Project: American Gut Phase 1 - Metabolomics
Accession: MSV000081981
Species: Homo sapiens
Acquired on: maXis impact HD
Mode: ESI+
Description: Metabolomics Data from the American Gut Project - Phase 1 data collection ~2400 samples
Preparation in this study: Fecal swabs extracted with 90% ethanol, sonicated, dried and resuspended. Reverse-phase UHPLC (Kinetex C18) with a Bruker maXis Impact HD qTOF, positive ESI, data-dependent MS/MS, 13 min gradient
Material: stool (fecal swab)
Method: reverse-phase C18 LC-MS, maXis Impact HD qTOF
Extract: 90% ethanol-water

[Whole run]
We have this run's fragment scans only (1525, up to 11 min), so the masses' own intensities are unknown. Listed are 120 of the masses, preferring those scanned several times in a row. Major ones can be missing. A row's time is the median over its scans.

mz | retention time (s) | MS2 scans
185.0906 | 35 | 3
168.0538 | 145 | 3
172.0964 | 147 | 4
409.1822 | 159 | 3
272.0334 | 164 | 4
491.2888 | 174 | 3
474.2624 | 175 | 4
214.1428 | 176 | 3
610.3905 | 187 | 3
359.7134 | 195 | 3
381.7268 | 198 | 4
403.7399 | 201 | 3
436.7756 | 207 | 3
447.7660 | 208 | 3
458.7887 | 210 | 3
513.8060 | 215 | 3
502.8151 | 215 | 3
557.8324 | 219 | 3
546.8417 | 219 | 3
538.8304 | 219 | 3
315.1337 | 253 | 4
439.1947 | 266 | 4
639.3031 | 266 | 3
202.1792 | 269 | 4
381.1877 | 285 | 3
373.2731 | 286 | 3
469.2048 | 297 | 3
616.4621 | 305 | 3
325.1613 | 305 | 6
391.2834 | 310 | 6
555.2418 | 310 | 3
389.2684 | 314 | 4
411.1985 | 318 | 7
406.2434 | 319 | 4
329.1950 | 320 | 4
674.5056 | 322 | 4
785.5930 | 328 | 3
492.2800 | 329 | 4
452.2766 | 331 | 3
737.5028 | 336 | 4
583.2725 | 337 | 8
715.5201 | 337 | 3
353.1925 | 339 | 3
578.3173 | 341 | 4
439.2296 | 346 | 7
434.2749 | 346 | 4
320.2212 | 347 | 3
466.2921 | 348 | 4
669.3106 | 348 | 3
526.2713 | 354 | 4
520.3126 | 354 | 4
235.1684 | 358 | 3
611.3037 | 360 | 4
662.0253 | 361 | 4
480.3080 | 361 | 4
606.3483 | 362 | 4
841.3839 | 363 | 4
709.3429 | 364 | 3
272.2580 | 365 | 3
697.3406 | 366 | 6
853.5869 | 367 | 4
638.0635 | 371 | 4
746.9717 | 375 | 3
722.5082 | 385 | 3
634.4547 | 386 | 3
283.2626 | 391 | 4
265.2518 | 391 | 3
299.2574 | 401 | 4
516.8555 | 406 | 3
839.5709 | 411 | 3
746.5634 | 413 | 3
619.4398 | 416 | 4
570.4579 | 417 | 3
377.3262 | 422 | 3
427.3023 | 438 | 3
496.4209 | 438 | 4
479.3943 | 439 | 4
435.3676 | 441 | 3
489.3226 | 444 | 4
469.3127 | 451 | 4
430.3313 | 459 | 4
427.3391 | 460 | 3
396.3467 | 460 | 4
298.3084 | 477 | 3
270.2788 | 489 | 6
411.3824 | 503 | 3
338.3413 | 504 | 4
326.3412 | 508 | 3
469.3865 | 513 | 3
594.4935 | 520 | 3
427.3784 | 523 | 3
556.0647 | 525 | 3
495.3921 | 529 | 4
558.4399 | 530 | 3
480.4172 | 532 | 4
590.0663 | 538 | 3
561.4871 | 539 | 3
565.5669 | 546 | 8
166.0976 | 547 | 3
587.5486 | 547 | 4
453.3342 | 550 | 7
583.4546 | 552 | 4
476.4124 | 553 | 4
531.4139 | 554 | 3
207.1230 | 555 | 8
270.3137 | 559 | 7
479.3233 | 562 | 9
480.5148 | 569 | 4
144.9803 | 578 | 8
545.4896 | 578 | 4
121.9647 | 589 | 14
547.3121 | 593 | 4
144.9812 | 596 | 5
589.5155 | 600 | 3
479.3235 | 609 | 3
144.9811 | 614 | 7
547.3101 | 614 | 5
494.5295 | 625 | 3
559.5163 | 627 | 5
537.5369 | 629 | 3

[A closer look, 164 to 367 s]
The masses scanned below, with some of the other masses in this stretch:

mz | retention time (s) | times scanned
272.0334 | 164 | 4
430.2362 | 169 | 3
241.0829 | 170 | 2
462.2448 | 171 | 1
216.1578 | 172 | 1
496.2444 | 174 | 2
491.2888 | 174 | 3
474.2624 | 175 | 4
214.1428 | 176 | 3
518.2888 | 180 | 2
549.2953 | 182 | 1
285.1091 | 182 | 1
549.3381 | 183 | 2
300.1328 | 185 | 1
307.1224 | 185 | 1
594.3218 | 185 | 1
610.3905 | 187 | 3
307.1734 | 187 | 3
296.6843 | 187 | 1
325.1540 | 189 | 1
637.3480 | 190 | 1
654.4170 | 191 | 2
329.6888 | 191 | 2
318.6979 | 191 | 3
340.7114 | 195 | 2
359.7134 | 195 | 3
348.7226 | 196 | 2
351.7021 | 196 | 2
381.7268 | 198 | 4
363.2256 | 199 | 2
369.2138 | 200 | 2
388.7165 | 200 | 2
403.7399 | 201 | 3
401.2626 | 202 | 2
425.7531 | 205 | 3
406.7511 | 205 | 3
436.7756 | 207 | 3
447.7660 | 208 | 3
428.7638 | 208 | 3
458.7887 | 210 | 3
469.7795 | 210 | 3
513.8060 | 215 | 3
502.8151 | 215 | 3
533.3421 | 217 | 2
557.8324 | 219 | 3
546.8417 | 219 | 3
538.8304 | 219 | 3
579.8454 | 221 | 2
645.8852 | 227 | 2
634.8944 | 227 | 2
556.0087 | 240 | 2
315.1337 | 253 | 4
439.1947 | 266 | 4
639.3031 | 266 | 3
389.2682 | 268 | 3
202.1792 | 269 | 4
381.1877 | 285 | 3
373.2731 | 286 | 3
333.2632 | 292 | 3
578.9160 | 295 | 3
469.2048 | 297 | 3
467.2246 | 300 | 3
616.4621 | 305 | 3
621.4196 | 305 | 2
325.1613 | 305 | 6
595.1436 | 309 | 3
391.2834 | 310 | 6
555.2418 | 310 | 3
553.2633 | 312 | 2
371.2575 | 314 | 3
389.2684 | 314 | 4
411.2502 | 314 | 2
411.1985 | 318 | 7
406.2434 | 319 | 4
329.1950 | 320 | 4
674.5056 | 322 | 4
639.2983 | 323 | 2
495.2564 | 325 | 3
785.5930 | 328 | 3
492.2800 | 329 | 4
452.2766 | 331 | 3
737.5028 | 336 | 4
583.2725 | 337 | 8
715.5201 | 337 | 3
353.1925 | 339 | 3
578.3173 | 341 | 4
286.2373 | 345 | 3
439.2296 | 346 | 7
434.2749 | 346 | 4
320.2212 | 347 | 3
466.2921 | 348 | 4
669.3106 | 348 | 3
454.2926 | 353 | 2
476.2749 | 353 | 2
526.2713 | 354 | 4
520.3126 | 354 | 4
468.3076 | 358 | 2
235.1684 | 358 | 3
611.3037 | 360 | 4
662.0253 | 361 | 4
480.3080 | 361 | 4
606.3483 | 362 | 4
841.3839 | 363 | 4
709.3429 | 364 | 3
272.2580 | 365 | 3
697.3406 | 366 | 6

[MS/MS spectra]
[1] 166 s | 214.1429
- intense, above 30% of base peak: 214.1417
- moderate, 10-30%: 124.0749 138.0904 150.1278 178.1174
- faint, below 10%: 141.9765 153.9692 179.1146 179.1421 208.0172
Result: The ion is C11H20NO3+. A better scan would help confirm this.

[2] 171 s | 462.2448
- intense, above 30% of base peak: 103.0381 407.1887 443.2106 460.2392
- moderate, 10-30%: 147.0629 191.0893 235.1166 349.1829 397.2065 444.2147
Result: Small ions: 103.0381 C4H7O3+. Formula: undetermined. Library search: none.

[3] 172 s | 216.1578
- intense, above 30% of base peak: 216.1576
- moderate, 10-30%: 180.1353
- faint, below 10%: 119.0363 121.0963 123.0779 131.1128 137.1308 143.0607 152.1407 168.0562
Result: The ion is C11H22NO3+. A better scan would help confirm this.

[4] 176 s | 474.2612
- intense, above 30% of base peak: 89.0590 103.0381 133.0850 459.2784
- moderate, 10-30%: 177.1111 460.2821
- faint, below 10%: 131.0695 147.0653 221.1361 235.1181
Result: Small ions: 103.0381 C4H7O3+, 89.0590 C4H9O2+. Formula: undetermined. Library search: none.

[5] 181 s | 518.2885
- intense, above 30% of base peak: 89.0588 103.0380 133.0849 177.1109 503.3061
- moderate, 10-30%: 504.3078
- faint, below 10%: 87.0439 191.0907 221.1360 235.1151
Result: Small ions: 103.0380 C4H7O3+, 89.0588 C4H9O2+, 87.0439 C4H7O2+. Formula: undetermined. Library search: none.

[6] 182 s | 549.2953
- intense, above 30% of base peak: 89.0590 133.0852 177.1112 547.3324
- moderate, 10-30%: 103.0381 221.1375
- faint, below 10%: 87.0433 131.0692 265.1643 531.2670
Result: Small ions: 103.0381 C4H7O3+, 89.0590 C4H9O2+, 87.0433 C4H7O2+. Formula: undetermined. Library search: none.

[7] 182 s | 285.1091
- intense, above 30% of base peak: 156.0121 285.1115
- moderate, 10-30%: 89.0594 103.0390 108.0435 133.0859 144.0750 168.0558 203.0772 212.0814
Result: Small ions: 144.0750 C5H10N3O2+, 133.0859 C6H13O3+, 103.0390 C4H7O3+, 89.0594 C4H9O2+. Formula: undetermined. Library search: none.

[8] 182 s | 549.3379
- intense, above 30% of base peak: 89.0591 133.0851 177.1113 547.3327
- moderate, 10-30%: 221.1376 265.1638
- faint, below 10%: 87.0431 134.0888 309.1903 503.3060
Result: Small ions: 89.0591 C4H9O2+, 87.0431 C4H7O2+. Formula: undetermined. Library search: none.

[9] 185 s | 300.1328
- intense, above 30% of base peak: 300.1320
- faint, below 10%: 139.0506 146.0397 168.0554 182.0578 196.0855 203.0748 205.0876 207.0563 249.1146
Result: Tentative composition C11H19ClN7O+. A better scan would help confirm this.

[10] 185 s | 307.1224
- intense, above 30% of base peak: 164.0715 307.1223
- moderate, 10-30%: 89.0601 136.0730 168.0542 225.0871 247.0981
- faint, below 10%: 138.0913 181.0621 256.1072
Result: Small ions: 138.0913 C8H12NO+, 89.0601 C4H9O2+. Formula: undetermined. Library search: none.

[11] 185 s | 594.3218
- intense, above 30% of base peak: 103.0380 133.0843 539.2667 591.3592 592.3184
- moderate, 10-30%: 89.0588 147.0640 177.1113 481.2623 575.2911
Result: Small ions: 103.0380 C4H7O3+, 89.0588 C4H9O2+. Formula: undetermined. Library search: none.

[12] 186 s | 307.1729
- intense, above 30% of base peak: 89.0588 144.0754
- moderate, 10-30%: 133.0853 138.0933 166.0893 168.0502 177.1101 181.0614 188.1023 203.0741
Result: Small ions: 144.0754 C5H10N3O2+, 89.0588 C4H9O2+. Formula: undetermined. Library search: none.

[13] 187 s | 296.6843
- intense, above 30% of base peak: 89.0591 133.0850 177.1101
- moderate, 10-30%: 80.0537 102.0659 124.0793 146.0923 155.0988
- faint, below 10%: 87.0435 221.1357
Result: Small ions: 89.0591 C4H9O2+, 87.0435 C4H7O2+. Formula: undetermined. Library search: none.

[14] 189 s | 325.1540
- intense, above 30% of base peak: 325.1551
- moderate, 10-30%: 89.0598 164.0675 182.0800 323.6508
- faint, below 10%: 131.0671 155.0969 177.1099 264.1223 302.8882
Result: Tentative composition C19H21N2O3+.

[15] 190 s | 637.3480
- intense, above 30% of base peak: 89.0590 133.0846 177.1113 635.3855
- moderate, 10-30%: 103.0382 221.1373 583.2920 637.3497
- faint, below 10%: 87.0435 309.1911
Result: Small ions: 103.0382 C4H7O3+, 89.0590 C4H9O2+, 87.0435 C4H7O2+. Formula: undetermined. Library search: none.

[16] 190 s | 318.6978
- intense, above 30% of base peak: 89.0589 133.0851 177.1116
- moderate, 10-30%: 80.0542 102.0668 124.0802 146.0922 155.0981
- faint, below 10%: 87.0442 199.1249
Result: Small ions: 89.0589 C4H9O2+, 87.0442 C4H7O2+. Formula: undetermined. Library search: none.

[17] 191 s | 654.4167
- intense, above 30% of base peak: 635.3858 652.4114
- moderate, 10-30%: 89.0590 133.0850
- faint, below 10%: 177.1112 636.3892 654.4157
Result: Likely HO-PEG14-OH, OCCOCCOCCOCCOCCOCCOCCOCCOCCOCCOCCOCCOCCOCCO (C28H58O15, [M+NH4]+). The selected precursor is its M+2 isotope peak. Confidence 0.70.

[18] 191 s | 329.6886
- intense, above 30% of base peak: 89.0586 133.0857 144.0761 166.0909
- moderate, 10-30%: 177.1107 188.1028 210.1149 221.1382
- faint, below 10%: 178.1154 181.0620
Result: Small ions: 89.0586 C4H9O2+. Formula: undetermined. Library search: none.

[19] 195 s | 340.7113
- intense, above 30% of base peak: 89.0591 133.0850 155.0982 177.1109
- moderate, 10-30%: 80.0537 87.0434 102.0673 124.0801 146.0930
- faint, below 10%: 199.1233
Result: Small ions: 89.0591 C4H9O2+, 87.0434 C4H7O2+. Formula: undetermined. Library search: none.

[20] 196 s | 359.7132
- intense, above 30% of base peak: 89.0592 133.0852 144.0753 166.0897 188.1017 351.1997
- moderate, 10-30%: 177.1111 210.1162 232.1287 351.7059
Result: Small ions: 144.0753 C5H10N3O2+, 89.0592 C4H9O2+. Formula: undetermined. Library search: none.

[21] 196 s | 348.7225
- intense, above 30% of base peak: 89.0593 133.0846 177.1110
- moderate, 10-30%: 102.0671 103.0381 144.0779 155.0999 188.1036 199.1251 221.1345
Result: Small ions: 103.0381 C4H7O3+, 89.0593 C4H9O2+. Formula: undetermined. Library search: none.

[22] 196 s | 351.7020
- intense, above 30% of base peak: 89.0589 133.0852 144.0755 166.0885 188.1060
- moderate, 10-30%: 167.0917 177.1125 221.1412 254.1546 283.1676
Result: Small ions: 144.0755 C5H10N3O2+, 89.0589 C4H9O2+. Formula: undetermined. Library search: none.

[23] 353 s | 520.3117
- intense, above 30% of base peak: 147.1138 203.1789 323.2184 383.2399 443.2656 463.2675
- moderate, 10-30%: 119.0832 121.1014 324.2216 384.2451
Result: The ion is C25H46NO10+. A better scan would help confirm this.

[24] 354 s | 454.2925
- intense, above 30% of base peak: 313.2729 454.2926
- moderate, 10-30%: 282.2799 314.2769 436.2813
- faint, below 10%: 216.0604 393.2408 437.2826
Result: LPE 16:0, C21H44NO7P, [M+H]+; lysophosphatidylethanolamine by its class-specific fragments.
Annotated peaks:
  m/z 313.2729 C19H37O3+
  m/z 436.2813 C21H43NO6P+
  m/z 454.2926 C21H45NO7P+ precursor

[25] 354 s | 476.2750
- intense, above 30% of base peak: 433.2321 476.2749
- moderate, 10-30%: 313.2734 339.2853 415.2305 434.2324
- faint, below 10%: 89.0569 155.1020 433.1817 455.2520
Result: Elutes with scan 24, and together they fit one molecule, C21H44NO7P, as [M+H]+ there and [M+Na]+ here. A weak lead: LPE 16:0, C21H44NO7P, [M+Na]+.

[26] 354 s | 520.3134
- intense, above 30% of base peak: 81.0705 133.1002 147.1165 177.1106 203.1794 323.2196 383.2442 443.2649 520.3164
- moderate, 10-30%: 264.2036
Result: Tentative composition C25H46NO10+. A better scan would help confirm this. Confidence 0.80.
Annotated peaks:
  m/z 133.1002 C10H13+
  m/z 147.1165 C11H15+
  m/z 203.1794 C15H23+
  m/z 323.2196 C19H31O4+
  m/z 383.2442 C24H33NO3+•

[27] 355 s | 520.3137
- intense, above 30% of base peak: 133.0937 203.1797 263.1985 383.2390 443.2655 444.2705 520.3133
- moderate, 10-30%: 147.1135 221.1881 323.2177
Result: Tentative composition C25H46NO10+. A better scan would help confirm this.

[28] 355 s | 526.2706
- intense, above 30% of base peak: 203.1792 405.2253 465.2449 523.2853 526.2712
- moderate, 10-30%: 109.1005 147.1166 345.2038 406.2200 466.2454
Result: Small ions: 147.1166 C11H15+, 109.1005 C8H13+. Formula: undetermined. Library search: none.

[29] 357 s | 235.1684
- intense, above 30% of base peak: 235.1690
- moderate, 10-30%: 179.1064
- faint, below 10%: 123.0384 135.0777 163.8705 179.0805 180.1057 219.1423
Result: C15H23O2+; most likely C15H22O2 as [M+H]+. No structure assigned. A better scan would help confirm this. Confidence 0.83.
Annotated peaks:
  m/z 179.1064 C11H15O2+
  m/z 235.1690 C15H23O2+ precursor

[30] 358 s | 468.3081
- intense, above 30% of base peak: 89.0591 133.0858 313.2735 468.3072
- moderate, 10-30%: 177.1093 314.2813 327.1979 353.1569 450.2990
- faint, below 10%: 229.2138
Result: The ion is C22H47NO7P+. Confidence 0.91. Likely class: Glycerophospholipids. A better scan would help confirm this.
Annotated peaks:
  m/z 89.0591 C4H9O2+
  m/z 133.0858 C6H13O3+
  m/z 229.2138 C14H29O2+
  m/z 313.2735 C19H37O3+
  m/z 468.3072 C22H47NO7P+ precursor

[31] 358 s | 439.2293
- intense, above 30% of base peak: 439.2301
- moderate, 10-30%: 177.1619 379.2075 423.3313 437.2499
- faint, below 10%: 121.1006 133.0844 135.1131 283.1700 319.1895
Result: Tentative composition C21H36NaO8+. Confidence 0.64.
Annotated peaks:
  m/z 121.1006 C9H13+
  m/z 133.0844 C6H13O3+
  m/z 177.1619 C13H21+
  m/z 319.1895 C19H27O4+
  m/z 379.2075 C19H32NaO6+
  m/z 439.2301 C21H36NaO8+ precursor

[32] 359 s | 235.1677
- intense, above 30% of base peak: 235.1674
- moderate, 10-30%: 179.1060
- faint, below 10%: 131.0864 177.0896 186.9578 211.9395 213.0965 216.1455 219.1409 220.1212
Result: The ion is C15H23O2+. A better scan would help confirm this.

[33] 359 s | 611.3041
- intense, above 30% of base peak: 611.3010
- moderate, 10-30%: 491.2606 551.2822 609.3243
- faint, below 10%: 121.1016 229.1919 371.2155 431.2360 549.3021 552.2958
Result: Tentative composition C29H48NaO12+. A better scan would help confirm this. Confidence 0.82.
Annotated peaks:
  m/z 371.2155 C21H32NaO4+
  m/z 431.2360 C23H36NaO6+
  m/z 549.3021 C28H46NaO9+
  m/z 611.3010 C29H48NaO12+ precursor

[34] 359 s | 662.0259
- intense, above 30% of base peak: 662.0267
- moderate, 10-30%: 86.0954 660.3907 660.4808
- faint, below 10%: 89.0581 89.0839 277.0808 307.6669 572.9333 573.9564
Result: Small ions: 86.0954 C5H12N+. Formula: undetermined. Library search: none.

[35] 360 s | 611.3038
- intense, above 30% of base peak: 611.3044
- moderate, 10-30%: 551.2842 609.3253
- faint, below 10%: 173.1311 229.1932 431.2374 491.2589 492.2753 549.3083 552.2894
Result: Tentative composition C29H48NaO12+. A better scan would help confirm this. Confidence 0.78.
Annotated peaks:
  m/z 173.1311 C13H17+
  m/z 229.1932 C17H25+
  m/z 431.2374 C23H36NaO6+
  m/z 551.2842 C29H43O10+
  m/z 611.3044 C29H48NaO12+ precursor

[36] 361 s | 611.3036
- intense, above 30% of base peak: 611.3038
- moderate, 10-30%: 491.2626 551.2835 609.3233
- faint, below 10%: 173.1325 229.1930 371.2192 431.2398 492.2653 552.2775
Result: C29H48NaO12+; most likely C29H48O12 as [M+Na]+. No structure assigned. A better scan would help confirm this. Confidence 0.79.
Annotated peaks:
  m/z 173.1325 C13H17+
  m/z 229.1930 C17H25+
  m/z 371.2192 C21H32NaO4+
  m/z 431.2398 C23H36NaO6+
  m/z 491.2626 C27H39O8+
  m/z 551.2835 C29H43O10+
  m/z 611.3038 C29H48NaO12+ precursor

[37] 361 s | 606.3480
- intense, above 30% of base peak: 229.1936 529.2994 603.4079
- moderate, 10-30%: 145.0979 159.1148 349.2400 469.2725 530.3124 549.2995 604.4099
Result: Appears at about the same time as scan 36, and together they fit one molecule, C29H48O12, as [M+Na]+ there and [M+NH4]+ here. That would make the ion C29H52NO12+.

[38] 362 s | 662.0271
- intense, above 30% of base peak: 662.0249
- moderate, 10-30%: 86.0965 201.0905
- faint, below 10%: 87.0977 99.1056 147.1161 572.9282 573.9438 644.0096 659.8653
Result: Small ions: 147.1161 C11H15+, 86.0965 C5H12N+. Formula: undetermined. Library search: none.

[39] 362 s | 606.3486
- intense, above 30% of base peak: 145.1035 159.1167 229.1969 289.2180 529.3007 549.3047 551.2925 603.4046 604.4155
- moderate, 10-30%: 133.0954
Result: Appears at about the same time as scan 36, and together they fit one molecule, C29H48O12, as [M+Na]+ there and [M+NH4]+ here. That would make the ion C29H52NO12+.

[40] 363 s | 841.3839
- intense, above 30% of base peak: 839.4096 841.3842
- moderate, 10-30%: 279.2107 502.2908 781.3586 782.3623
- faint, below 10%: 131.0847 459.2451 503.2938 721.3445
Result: Neutral losses: C2H4O2 to 781.3586. Small ions: 131.0847 C10H11+. Formula: undetermined. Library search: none.

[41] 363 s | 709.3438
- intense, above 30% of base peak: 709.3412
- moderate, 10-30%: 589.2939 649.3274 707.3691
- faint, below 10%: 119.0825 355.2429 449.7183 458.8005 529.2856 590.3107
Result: Formula: undetermined. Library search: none.

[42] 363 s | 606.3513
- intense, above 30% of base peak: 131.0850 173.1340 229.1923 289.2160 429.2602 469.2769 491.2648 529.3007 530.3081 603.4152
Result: Comes out with scan 36, and together they fit one molecule, C29H48O12, as [M+Na]+ there and [M+NH4]+ here. That would make the ion C29H52NO12+.
Annotated peaks:
  m/z 131.0850 C10H11+
  m/z 229.1923 C17H25+
  m/z 289.2160 C19H29O2+
  m/z 429.2602 C26H37O5+
  m/z 469.2769 C25H41O8+
  m/z 529.3007 C27H45O10+
  m/z 530.3081 C27H46O10+•

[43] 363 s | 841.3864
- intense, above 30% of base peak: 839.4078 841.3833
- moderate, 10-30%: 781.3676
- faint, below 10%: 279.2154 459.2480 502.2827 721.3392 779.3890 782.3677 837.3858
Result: Tentative composition C39H62NaO18+. This ion alone may not settle the call.

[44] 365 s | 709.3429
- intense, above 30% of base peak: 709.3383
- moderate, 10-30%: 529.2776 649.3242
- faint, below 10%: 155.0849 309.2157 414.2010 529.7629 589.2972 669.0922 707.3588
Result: Tentative composition C34H54NaO14+. A better scan would help confirm this.

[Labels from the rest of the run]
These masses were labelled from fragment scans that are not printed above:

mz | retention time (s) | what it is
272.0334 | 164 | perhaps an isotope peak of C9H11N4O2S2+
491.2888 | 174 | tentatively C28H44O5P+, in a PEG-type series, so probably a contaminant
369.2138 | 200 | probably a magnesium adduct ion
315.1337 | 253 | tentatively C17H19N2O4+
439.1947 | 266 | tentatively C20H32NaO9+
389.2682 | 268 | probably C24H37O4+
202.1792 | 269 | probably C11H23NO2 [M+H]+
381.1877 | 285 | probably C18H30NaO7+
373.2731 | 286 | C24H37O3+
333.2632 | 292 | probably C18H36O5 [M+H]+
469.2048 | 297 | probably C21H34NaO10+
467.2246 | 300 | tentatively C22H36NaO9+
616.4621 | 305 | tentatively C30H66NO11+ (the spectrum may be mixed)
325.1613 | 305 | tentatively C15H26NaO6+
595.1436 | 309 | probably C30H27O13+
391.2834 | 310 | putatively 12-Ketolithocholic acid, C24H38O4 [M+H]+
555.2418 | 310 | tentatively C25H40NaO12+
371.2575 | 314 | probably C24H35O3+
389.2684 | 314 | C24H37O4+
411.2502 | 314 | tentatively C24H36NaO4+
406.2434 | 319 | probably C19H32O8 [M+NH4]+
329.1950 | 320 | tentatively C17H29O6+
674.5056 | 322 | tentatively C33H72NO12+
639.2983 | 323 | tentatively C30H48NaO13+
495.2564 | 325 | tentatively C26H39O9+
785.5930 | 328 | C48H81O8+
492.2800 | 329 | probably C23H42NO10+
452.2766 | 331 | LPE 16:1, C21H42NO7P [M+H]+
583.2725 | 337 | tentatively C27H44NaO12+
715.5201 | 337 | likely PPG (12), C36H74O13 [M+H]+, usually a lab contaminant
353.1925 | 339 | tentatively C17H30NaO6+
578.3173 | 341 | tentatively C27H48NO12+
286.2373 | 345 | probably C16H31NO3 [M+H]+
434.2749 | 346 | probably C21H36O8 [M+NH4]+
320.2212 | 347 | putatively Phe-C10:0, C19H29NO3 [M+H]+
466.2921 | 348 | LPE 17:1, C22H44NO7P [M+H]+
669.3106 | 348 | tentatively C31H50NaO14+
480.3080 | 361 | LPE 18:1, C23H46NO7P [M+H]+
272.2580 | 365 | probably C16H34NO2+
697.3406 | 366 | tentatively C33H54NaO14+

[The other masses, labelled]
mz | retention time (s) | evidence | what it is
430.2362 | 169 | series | probably a PEG-type polymer or detergent, in a series 44.026 Da apart in neutral mass
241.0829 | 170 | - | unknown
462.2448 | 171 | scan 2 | unknown
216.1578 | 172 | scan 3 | probably C11H22NO3+
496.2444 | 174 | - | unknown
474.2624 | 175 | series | probably a PEG-type polymer or detergent, in a series 44.026 Da apart in neutral mass
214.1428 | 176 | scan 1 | probably C11H20NO3+
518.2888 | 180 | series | probably a PEG-type polymer or detergent, in a series 44.026 Da apart in neutral mass
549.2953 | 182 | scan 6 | unknown
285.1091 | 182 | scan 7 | unknown
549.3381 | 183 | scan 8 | unknown
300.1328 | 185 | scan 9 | tentatively C11H19ClN7O+
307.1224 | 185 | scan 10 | unknown
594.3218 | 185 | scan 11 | unknown
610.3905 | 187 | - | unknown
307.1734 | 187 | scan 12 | unknown
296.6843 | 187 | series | probably a PEG-type polymer or detergent, in a series 44.026 Da apart in neutral mass
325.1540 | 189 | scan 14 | tentatively C19H21N2O3+
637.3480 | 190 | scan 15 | unknown
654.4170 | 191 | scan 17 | perhaps an isotope peak of C28H62NO15+
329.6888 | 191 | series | probably a PEG-type polymer or detergent, in a series 44.026 Da apart in neutral mass
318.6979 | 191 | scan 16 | unknown
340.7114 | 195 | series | probably a PEG-type polymer or detergent, in a series 44.026 Da apart in neutral mass
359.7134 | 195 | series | probably a PEG-type polymer or detergent, in a series 44.026 Da apart in neutral mass
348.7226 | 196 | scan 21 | unknown
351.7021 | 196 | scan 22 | unknown
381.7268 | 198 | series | probably a PEG-type polymer or detergent, in a series 44.026 Da apart in neutral mass
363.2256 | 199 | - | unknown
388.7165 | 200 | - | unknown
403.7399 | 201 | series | probably a PEG-type polymer or detergent, in a series 44.026 Da apart in neutral mass
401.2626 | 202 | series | probably a PEG-type polymer or detergent, in a series 44.026 Da apart in neutral mass
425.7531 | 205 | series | probably a PEG-type polymer or detergent, in a series 44.026 Da apart in neutral mass
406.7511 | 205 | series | probably a PEG-type polymer or detergent, in a series 44.026 Da apart in neutral mass
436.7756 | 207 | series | probably a PEG-type polymer or detergent, in a series 44.026 Da apart in neutral mass
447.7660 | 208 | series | probably a PEG-type polymer or detergent, in a series 44.026 Da apart in neutral mass
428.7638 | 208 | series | probably a PEG-type polymer or detergent, in a series 44.026 Da apart in neutral mass
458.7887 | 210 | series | probably a PEG-type polymer or detergent, in a series 44.026 Da apart in neutral mass
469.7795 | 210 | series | probably a PEG-type polymer or detergent, in a series 44.026 Da apart in neutral mass
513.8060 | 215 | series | probably a PEG-type polymer or detergent, in a series 44.026 Da apart in neutral mass
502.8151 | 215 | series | probably a PEG-type polymer or detergent, in a series 44.026 Da apart in neutral mass
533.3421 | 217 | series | probably a PEG-type polymer or detergent, in a series 44.026 Da apart in neutral mass
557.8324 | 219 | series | probably a PEG-type polymer or detergent, in a series 44.026 Da apart in neutral mass
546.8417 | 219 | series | probably a PEG-type polymer or detergent, in a series 44.026 Da apart in neutral mass
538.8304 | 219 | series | probably a PEG-type polymer or detergent, in a series 44.026 Da apart in neutral mass
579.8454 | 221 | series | probably a PEG-type polymer or detergent, in a series 44.026 Da apart in neutral mass
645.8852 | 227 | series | probably a PEG-type polymer or detergent, in a series 44.026 Da apart in neutral mass
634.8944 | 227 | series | probably a PEG-type polymer or detergent, in a series 44.026 Da apart in neutral mass
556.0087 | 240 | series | probably a PEG-type polymer or detergent, in a series 44.026 Da apart in neutral mass
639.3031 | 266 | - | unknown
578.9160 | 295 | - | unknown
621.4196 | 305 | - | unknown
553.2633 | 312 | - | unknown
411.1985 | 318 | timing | probably [M+Na]+ of the molecule that gives 406.2434 (C19H32O8)
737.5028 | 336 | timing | probably [M+Na]+ of the molecule that gives 715.5201 (likely PPG (12)), usually a lab contaminant
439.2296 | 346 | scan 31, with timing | probably [M+Na]+ of the molecule that gives 434.2749 (C21H36O8)
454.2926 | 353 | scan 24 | LPE 16:0, C21H44NO7P [M+H]+
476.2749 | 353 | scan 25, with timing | probably [M+Na]+ of the molecule that gives 454.2926 (LPE 16:0)
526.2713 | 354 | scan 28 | unknown
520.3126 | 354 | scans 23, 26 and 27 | probably C25H46NO10+
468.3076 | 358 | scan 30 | probably C22H47NO7P+
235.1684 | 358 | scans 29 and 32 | probably C15H22O2 [M+H]+
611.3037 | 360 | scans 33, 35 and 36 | probably C29H48O12 [M+Na]+
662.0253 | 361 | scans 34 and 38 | unknown
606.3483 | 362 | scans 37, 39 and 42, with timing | probably [M+NH4]+ of the molecule that gives 611.3037 (C29H48O12)
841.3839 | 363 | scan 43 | tentatively C39H62NaO18+
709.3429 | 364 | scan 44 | tentatively C34H54NaO14+

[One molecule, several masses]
- At 319 s, 2 masses probably come from one molecule, C19H32O8: 406.2434 [M+NH4]+ and 411.1985 [M+Na]+.
- At 337 s, 2 masses probably come from one molecule, likely PPG (12) (C36H74O13), usually a lab contaminant: 715.5201 [M+H]+ and 737.5028 [M+Na]+.
- At 346 s, 2 masses probably come from one molecule, C21H36O8: 434.2749 [M+NH4]+ and 439.2296 [M+Na]+.
- At 353 s, 2 masses probably come from one molecule, LPE 16:0 (C21H44NO7P): 454.2926 [M+H]+ and 476.2749 [M+Na]+.
- At 360 s, 2 masses probably come from one molecule, C29H48O12: 611.3037 [M+Na]+ and 606.3483 [M+NH4]+.